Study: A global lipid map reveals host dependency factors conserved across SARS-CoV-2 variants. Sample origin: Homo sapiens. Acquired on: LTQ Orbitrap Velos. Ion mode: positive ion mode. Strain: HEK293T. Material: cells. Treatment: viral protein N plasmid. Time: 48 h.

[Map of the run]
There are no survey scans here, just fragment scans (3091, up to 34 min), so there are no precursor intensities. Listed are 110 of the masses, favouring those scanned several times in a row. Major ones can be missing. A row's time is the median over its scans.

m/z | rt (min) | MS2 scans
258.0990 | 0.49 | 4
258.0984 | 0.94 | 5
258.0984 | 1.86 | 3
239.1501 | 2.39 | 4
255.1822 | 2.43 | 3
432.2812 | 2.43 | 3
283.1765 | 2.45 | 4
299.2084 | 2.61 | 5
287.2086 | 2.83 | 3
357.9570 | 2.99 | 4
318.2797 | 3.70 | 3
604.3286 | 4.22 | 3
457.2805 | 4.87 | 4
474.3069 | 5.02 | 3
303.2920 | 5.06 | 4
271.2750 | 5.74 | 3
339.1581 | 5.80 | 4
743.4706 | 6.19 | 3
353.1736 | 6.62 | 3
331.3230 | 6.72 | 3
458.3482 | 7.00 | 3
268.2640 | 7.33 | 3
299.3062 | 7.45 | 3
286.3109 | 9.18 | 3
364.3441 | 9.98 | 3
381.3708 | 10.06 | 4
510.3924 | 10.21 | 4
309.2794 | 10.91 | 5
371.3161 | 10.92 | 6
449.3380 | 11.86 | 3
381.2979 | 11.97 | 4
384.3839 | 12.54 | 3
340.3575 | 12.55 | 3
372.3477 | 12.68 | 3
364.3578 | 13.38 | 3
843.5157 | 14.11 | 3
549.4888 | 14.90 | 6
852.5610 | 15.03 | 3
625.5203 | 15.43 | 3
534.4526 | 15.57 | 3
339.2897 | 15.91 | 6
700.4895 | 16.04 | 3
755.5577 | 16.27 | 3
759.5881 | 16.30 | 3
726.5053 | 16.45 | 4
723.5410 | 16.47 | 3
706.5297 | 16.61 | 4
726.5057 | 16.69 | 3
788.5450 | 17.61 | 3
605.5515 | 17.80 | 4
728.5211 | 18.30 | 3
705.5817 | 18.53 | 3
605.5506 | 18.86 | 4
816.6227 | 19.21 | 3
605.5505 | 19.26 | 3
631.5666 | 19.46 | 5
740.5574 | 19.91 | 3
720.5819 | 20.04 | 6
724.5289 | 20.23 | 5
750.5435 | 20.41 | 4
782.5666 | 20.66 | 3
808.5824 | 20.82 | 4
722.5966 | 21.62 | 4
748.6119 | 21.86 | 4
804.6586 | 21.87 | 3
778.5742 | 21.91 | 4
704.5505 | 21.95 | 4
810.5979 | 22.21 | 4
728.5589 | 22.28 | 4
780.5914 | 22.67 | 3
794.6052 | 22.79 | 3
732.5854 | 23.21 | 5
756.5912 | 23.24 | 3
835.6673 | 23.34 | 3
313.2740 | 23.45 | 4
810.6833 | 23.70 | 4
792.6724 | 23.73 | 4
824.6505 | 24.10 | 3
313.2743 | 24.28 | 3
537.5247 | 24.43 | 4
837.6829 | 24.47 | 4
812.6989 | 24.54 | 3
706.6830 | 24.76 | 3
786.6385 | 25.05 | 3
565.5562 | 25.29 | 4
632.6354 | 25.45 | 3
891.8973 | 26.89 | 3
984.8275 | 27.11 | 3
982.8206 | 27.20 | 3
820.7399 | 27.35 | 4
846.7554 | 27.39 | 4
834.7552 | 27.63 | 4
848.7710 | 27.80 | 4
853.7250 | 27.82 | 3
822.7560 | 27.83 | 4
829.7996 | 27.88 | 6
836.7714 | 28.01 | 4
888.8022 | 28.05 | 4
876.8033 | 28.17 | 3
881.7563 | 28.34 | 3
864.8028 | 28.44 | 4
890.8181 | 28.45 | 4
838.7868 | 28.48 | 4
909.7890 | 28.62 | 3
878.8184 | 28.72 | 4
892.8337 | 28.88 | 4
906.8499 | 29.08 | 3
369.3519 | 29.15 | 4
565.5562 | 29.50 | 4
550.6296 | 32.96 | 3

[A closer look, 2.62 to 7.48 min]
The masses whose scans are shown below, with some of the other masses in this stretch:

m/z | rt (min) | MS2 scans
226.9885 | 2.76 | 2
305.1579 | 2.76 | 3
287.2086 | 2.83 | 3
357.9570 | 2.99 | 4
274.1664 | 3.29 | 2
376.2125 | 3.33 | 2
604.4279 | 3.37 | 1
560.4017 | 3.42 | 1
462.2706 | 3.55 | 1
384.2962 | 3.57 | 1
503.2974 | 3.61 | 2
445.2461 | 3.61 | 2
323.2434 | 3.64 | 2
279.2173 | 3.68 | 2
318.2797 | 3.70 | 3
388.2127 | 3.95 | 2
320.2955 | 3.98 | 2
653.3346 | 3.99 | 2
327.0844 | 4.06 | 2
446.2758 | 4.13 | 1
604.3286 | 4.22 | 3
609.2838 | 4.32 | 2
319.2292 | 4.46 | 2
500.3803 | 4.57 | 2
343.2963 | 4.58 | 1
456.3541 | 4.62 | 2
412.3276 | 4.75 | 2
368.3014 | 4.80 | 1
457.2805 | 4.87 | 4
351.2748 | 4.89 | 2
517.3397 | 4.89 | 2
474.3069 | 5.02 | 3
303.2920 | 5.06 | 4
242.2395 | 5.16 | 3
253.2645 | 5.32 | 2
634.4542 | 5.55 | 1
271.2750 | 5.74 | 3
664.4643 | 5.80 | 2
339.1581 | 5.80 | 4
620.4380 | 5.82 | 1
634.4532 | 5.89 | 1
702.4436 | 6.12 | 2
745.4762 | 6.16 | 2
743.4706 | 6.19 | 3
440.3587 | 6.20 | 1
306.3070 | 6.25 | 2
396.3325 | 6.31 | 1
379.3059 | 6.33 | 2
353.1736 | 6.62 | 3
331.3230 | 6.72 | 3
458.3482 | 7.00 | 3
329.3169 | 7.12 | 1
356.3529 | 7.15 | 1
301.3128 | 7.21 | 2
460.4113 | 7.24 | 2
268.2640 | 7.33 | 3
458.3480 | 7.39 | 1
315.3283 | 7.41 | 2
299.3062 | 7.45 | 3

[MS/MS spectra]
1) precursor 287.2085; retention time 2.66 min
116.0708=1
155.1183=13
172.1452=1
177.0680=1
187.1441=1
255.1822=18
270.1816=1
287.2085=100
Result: C13H27N4O3+ fits the precursor's mass; [M+H]+ of C13H26N4O3. Structure not assigned.

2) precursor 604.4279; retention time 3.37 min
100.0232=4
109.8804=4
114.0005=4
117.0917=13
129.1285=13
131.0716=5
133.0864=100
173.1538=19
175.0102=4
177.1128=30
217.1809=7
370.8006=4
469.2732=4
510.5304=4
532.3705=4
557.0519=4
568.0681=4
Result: Fragments: 177.1128 C8H17O4+, 133.0864 C6H13O3+. C28H62NO12+; most likely C28H58O12 as [M+NH4]+. No structure assigned. Confidence 0.97. Likely class: Organooxygen compounds.
Structure candidates for C28H58O12 [M+NH4]+, most likely first:
- CCCCCCOCCOCCOCCOCCOCCOCCOCCOCCOCCOCCOCCO, p=0.47
- CCC(C)CCOCCOCCOCCOCCOCCOCCOCCOCCOCCOCCOCCO (in silico), p=0.05
- not listed, p=0.48

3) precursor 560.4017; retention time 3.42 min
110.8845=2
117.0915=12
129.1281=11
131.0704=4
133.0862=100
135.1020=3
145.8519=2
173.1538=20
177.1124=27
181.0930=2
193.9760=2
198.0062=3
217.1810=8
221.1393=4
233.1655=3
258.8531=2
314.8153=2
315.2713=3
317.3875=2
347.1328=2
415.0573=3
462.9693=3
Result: C26H58NO11+; most likely C26H54O11 as [M+NH4]+. No structure assigned. Confidence 0.98. Likely class: Organooxygen compounds.
Structure candidates for C26H54O11 [M+NH4]+, most likely first:
- CCCCCCOCCOCCOCCOCCOCCOCCOCCOCCOCCOCCO, p=0.45
- CCC(C)CCOCCOCCOCCOCCOCCOCCOCCOCCOCCOCCO (in silico), p=0.05
- not listed, p=0.50

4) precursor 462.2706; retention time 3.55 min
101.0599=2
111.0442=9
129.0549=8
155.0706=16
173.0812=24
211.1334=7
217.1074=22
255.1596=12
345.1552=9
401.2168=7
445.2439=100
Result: Assigned ions: 445.2439 C22H37O9+, 217.1074 C10H17O5+, 173.0812 C8H13O4+, 155.0706 C8H11O3+. C22H40NO9+; most likely C22H36O9 as [M+NH4]+. No structure assigned. Confidence 0.82.

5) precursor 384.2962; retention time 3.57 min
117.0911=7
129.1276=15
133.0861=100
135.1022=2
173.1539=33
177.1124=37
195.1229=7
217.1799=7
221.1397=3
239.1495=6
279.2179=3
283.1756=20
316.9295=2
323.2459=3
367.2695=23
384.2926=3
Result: Fragment formulas: 177.1124 C8H17O4+, 133.0861 C6H13O3+. C18H42NO7+; most likely C18H38O7 as [M+NH4]+. No structure assigned. Confidence 0.99. Likely class: Organooxygen compounds.
Structure candidates for C18H38O7 [M+NH4]+, most likely first:
- CCCCCCOCCOCCOCCOCCOCCOCCO, p=0.43
- CCC(C)CCOCCOCCOCCOCCOCCOCCO, p=0.08
- not listed, p=0.49

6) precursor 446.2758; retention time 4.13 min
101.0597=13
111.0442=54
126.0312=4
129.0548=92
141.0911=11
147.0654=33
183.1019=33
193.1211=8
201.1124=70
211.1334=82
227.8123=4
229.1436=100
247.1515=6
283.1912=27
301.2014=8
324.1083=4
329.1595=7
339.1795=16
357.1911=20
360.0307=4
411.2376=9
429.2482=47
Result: C22H40NO8+; most likely C22H36O8 as [M+NH4]+. No structure assigned. Confidence 0.89.
Structure candidates for C22H36O8 [M+NH4]+, most likely first:
- O=C1CCCCC(=O)OCCCCOC(=O)CCCCC(=O)OCCCCCCO1 (in silico), p=0.09
- CC1(C)COC(=O)CCCCC(=O)OCC(C)(C)COC(=O)CCCCC(=O)OC1, p=0.04
- O=C1CCCCCCC(=O)OCCCCOC(=O)CCCCC(=O)OCCCCO1 (in silico), p=0.03
- not listed, p=0.84

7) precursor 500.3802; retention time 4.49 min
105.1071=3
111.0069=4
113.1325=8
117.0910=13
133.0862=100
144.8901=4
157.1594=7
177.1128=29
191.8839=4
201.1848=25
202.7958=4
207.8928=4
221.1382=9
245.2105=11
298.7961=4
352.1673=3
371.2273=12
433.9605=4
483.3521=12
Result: C24H54NO9+; most likely C24H50O9 as [M+NH4]+. No structure assigned. Confidence 0.98. Likely class: Organooxygen compounds.
Structure candidates for C24H50O9 [M+NH4]+, most likely first:
- CCCCCCCCOCCOCCOCCOCCOCCOCCOCCOCCO, p=0.47
- CCCCC(CC)COCCOCCOCCOCCOCCOCCOCCOCCO, p=0.09
- not listed, p=0.44

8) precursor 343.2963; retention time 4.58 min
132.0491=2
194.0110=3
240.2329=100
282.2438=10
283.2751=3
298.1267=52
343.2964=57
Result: Composition C19H39N2O3+; not identified further. Confidence 0.99. Likely class: Carboxylic acids and derivatives.

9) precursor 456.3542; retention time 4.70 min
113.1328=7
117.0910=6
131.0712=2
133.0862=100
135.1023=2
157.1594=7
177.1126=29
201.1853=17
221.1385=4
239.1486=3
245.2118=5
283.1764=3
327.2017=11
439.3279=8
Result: C22H50NO8+; most likely C22H46O8 as [M+NH4]+. No structure assigned. Confidence 1.00. Likely class: Organooxygen compounds.

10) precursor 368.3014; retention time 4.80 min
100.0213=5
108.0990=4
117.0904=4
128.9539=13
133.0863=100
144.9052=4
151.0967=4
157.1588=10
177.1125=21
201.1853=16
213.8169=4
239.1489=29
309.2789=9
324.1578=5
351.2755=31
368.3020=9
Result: Fragments: 351.2755 C18H39O6+, 239.1489 C10H23O6+, 133.0863 C6H13O3+. C18H42NO6+; most likely C18H38O6 as [M+NH4]+. No structure assigned. Confidence 0.96. Likely class: Organooxygen compounds.
Structure candidates for C18H38O6 [M+NH4]+, most likely first:
- 3,6,9,12,15-Pentaoxatricosan-1-ol, CCCCCCCCOCCOCCOCCOCCOCCO, p=0.44
- CC(C)CCCCCOCCOCCOCCOCCOCCO, p=0.08
- CCCCC(C)CCOCCOCCOCCOCCOCCO, p=0.08
- CCC(C)CCCCOCCOCCOCCOCCOCCO, p=0.05
- not listed, p=0.35

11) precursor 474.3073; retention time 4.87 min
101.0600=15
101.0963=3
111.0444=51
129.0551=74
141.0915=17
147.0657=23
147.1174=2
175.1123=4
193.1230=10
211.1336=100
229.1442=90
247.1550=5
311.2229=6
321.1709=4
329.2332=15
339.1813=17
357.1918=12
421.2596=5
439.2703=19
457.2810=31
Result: Fragments: 229.1442 C12H21O4+, 211.1336 C12H19O3+, 129.0551 C6H9O3+, 111.0444 C6H7O2+. Composition C24H44NO8+; not identified further. Confidence 0.97.

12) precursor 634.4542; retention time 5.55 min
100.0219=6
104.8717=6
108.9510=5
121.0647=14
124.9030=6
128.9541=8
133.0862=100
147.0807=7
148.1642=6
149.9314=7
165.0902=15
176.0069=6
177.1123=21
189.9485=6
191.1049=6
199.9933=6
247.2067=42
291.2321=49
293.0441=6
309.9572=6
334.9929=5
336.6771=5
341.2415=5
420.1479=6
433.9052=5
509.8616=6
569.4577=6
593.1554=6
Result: Nonoxynol-9, CCCCCCCCCc1ccc(OCCOCCOCCOCCOCCOCCOCCOCCOCCO)cc1 or a close isomer (C33H60O10, [M+NH4]+). Confidence 0.94. Likely class: Phenol ethers.
Structure candidates for C33H60O10 [M+NH4]+, most likely first:
- Nonoxynol-9, CCCCCCCCCc1ccc(OCCOCCOCCOCCOCCOCCOCCOCCOCCO)cc1, p=0.36
- CCC(C)CC(C)(CC)c1ccc(OCCOCCOCCOCCOCCOCCOCCOCCOCCO)cc1, p=0.06
- CCC(C)CCC(CC)c1ccc(OCCOCCOCCOCCOCCOCCOCCOCCOCCO)cc1, p=0.05
- CCCCCCC(C)(C)c1ccc(OCCOCCOCCOCCOCCOCCOCCOCCOCCO)cc1, p=0.04
- not listed, p=0.49

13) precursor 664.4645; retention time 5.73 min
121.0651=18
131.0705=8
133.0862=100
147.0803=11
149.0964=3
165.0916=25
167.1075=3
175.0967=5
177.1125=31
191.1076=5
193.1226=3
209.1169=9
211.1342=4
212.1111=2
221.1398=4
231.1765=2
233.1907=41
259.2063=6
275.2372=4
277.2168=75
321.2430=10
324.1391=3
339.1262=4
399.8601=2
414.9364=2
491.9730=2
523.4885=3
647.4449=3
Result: C34H66NO11+; most likely C34H62O11 as [M+NH4]+. No structure assigned. Confidence 0.97. Likely class: Benzene and substituted derivatives.
Structure candidates for C34H62O11 [M+NH4]+, most likely first:
- Oxtoxynol-10, CC(C)(C)CC(C)(C)c1ccc(OCCOCCOCCOCCOCCOCCOCCOCCOCCOCCO)cc1, p=0.47
- CCCCCCCCc1ccc(OCCOCCOCCOCCOCCOCCOCCOCCOCCOCCO)cc1, p=0.09
- CCCCCC(C)(C)c1ccc(OCCOCCOCCOCCOCCOCCOCCOCCOCCOCCO)cc1, p=0.03
- not listed, p=0.41

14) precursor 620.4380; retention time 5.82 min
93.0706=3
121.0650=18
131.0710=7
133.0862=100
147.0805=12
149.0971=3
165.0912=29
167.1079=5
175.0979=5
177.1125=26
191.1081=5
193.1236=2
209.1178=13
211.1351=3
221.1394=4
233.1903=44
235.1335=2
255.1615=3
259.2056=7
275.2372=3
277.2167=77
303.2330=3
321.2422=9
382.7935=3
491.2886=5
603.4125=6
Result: C32H62NO10+; most likely C32H58O10 as [M+NH4]+. No structure assigned. Confidence 1.00. Likely class: Benzene and substituted derivatives.
Structure candidates for C32H58O10 [M+NH4]+, most likely first:
- Igepal CA, CC(C)(C)CC(C)(C)c1ccc(OCCOCCOCCOCCOCCOCCOCCOCCOCCO)cc1, p=0.44
- CCCCCCCCc1ccc(OCCOCCOCCOCCOCCOCCOCCOCCOCCO)cc1, p=0.14
- not listed, p=0.42

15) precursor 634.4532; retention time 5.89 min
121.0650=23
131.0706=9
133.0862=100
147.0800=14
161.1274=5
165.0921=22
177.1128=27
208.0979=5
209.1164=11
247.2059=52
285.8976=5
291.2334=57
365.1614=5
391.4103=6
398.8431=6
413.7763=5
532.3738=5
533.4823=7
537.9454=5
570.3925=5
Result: Nonoxynol-9, CCCCCCCCCc1ccc(OCCOCCOCCOCCOCCOCCOCCOCCOCCO)cc1 or a close isomer (C33H60O10, [M+NH4]+). Confidence 0.98. Likely class: Phenol ethers.
Structure candidates for C33H60O10 [M+NH4]+, most likely first:
- Nonoxynol-9, CCCCCCCCCc1ccc(OCCOCCOCCOCCOCCOCCOCCOCCOCCO)cc1, p=0.37
- CCC(C)CC(C)(CC)c1ccc(OCCOCCOCCOCCOCCOCCOCCOCCOCCO)cc1, p=0.06
- CCC(C)CCC(CC)c1ccc(OCCOCCOCCOCCOCCOCCOCCOCCOCCO)cc1, p=0.05
- CCCCCCC(C)(C)c1ccc(OCCOCCOCCOCCOCCOCCOCCOCCOCCO)cc1, p=0.04
- not listed, p=0.48

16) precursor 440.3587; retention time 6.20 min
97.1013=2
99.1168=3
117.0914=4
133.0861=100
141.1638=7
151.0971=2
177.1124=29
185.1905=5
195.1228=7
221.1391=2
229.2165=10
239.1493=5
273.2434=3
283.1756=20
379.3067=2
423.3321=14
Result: Assigned ions: 423.3321 C22H47O7+, 283.1756 C12H27O7+, 177.1124 C8H17O4+, 133.0861 C6H13O3+. C22H50NO7+; most likely C22H46O7 as [M+NH4]+. No structure assigned. Confidence 1.00. Likely class: Organooxygen compounds.
Structure candidates for C22H46O7 [M+NH4]+, most likely first:
- CCCCCCCCCCOCCOCCOCCOCCOCCOCCO, p=0.48
- CC(C)CCCCCCCOCCOCCOCCOCCOCCOCCO, p=0.05
- not listed, p=0.47

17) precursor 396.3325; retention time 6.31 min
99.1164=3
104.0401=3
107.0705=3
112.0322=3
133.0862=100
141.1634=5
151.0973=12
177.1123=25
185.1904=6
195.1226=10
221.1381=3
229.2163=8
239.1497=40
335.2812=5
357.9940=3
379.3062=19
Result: C20H46NO6+; most likely C20H42O6 as [M+NH4]+. No structure assigned. Confidence 0.99. Likely class: Organooxygen compounds.
Structure candidates for C20H42O6 [M+NH4]+, most likely first:
- 2-[2-[2-[2-(2-decoxyethoxy)ethoxy]ethoxy]ethoxy]ethanol, CCCCCCCCCCOCCOCCOCCOCCOCCO, p=0.46
- CCCCCC(C)CCCOCCOCCOCCOCCOCCO, p=0.05
- CCCCCCC(C)CCOCCOCCOCCOCCOCCO, p=0.05
- CC(C)CCCCCCCOCCOCCOCCOCCOCCO, p=0.04
- CCCCCCCC(C)COCCOCCOCCOCCOCCO, p=0.03
- not listed, p=0.37

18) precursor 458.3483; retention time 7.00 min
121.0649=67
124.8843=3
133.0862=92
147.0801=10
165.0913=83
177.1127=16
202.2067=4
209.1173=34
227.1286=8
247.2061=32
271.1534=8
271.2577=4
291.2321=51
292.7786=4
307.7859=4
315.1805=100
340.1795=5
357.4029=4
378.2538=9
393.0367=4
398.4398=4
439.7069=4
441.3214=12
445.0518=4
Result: Assigned product ions: 315.1805 C16H27O6+, 165.0913 C10H13O2+, 121.0649 C8H9O+. C25H48NO6+; most likely C25H44O6 as [M+NH4]+. No structure assigned. Confidence 0.99. Likely class: Benzene and substituted derivatives.
Structure candidates for C25H44O6 [M+NH4]+, most likely first:
- CCCCCCC(C)(C)c1ccc(OCCOCCOCCOCCOCCO)cc1, p=0.43
- CCCCCCCCCc1ccc(OCCOCCOCCOCCOCCO)cc1, p=0.11
- CCCCCC(C)(CC)c1ccc(OCCOCCOCCOCCOCCO)cc1, p=0.04
- CCC(C)CCC(CC)c1ccc(OCCOCCOCCOCCOCCO)cc1, p=0.04
- not listed, p=0.38

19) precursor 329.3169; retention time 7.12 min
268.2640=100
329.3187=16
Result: Composition C19H41N2O2+; not identified further. Confidence 0.95.
Structure candidates for C19H40N2O2 [M+H]+, most likely first:
- N,N-dimethyl-3-(tetradecanoylamino)propan-1-amine oxide, CCCCCCCCCCCCCC(=O)NCCC[N+](C)(C)[O-], p=0.28
- not listed, p=0.72

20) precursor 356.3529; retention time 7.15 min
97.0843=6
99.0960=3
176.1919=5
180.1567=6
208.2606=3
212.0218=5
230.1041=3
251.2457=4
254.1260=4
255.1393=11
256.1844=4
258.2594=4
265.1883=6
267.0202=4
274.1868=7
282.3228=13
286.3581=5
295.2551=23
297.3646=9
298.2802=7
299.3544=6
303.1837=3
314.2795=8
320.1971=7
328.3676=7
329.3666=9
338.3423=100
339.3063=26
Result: Composition C22H46NO2+; not identified further. Confidence 0.96.

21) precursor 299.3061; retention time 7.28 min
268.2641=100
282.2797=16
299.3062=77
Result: Peaks explained: 282.2797 C18H36NO+, 268.2641 C17H34NO+. C18H39N2O+; most likely C18H38N2O as [M+H]+. No structure assigned. Confidence 1.00.
Structure candidates for C18H38N2O [M+H]+, most likely first:
- N-[3-(methylamino)propyl]tetradecanamide, CCCCCCCCCCCCCC(=O)NCCCNC, p=0.39
- not listed, p=0.61

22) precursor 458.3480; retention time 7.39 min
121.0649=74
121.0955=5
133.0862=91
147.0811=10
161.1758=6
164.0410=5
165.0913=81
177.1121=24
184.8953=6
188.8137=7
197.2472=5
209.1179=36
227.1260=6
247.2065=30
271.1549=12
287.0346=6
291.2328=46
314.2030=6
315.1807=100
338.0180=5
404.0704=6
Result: C25H48NO6+; most likely C25H44O6 as [M+NH4]+. No structure assigned. Confidence 0.99. Likely class: Benzene and substituted derivatives.
Structure candidates for C25H44O6 [M+NH4]+, most likely first:
- CCCCCCC(C)(C)c1ccc(OCCOCCOCCOCCOCCO)cc1, p=0.43
- CCCCCCCCCc1ccc(OCCOCCOCCOCCOCCO)cc1, p=0.11
- CCCCCC(C)(CC)c1ccc(OCCOCCOCCOCCOCCO)cc1, p=0.04
- CCC(C)CCC(CC)c1ccc(OCCOCCOCCOCCOCCO)cc1, p=0.04
- not listed, p=0.38

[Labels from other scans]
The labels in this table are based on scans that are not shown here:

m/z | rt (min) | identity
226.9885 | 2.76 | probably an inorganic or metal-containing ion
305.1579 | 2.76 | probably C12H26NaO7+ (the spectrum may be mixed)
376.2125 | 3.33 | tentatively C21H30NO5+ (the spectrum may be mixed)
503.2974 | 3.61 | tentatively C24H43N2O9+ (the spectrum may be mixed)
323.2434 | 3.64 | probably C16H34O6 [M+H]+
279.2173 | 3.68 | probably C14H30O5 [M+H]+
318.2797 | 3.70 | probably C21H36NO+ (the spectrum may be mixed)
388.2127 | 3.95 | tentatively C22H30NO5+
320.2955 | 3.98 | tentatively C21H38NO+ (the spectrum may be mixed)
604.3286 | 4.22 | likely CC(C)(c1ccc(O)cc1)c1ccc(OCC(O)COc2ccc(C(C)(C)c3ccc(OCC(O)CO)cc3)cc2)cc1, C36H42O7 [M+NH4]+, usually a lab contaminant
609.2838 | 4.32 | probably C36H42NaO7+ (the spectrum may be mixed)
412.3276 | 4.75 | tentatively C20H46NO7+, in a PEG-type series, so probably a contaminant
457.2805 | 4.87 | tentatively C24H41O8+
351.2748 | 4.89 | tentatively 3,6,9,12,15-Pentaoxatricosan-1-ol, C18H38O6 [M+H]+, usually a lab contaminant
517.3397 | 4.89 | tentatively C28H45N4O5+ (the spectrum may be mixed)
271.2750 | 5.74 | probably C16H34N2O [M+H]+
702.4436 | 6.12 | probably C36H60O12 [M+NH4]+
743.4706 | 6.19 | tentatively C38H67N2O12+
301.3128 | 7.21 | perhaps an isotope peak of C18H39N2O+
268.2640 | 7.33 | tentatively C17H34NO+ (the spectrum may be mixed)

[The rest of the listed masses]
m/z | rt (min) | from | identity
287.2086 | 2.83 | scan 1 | probably C13H26N4O3 [M+H]+
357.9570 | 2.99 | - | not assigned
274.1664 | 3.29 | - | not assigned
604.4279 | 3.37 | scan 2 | probably C28H58O12 [M+NH4]+, in a PEG-type series, so probably a contaminant
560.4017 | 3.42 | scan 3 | probably C26H54O11 [M+NH4]+, in a PEG-type series, so probably a contaminant
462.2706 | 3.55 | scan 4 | probably C22H36O9 [M+NH4]+
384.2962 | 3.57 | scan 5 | probably C18H38O7 [M+NH4]+, in a PEG-type series, so probably a contaminant
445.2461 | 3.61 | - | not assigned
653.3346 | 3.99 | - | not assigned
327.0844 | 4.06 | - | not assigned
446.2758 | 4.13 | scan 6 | probably C22H36O8 [M+NH4]+
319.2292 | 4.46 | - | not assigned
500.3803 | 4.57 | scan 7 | probably C24H50O9 [M+NH4]+, in a PEG-type series, so probably a contaminant
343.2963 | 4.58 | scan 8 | C19H39N2O3+
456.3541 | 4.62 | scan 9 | probably C22H46O8 [M+NH4]+, in a PEG-type series, so probably a contaminant
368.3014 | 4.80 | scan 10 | probably C18H38O6 [M+NH4]+, in a PEG-type series, so probably a contaminant
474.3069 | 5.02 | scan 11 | C24H44NO8+
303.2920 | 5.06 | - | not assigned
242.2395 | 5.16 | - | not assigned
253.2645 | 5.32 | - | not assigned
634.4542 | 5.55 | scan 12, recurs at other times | Nonoxynol-9 or an isomer, C33H60O10 [M+NH4]+, usually a lab contaminant (perhaps background, or a peak's tail)
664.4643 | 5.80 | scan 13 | probably C34H62O11 [M+NH4]+, in a PEG-type series, so probably a contaminant
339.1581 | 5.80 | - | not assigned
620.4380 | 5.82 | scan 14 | probably C32H58O10 [M+NH4]+, in a PEG-type series, so probably a contaminant
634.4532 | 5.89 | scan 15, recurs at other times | Nonoxynol-9 or an isomer, C33H60O10 [M+NH4]+, usually a lab contaminant (perhaps background, or a peak's tail)
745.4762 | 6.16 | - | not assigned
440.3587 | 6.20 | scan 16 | probably C22H46O7 [M+NH4]+, in a PEG-type series, so probably a contaminant
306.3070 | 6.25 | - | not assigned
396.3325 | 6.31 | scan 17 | probably C20H42O6 [M+NH4]+, in a PEG-type series, so probably a contaminant
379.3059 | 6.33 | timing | probably [M+H]+ of the molecule that gives 396.3325 (C20H42O6), in a PEG-type series, so probably a contaminant
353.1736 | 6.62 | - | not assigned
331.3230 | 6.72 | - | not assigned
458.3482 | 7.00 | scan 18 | probably C25H44O6 [M+NH4]+
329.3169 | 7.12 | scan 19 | C19H41N2O2+
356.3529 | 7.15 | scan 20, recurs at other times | C22H46NO2+ (perhaps background, or a peak's tail)
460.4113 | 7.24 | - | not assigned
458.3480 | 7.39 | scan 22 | probably C25H44O6 [M+NH4]+
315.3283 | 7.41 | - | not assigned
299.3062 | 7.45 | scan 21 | probably C18H38N2O [M+H]+

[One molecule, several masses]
- At 6.31 min, 2 masses probably come from one molecule, C20H42O6, in a PEG-type series, so probably a contaminant: 396.3325 [M+NH4]+ and 379.3059 [M+H]+.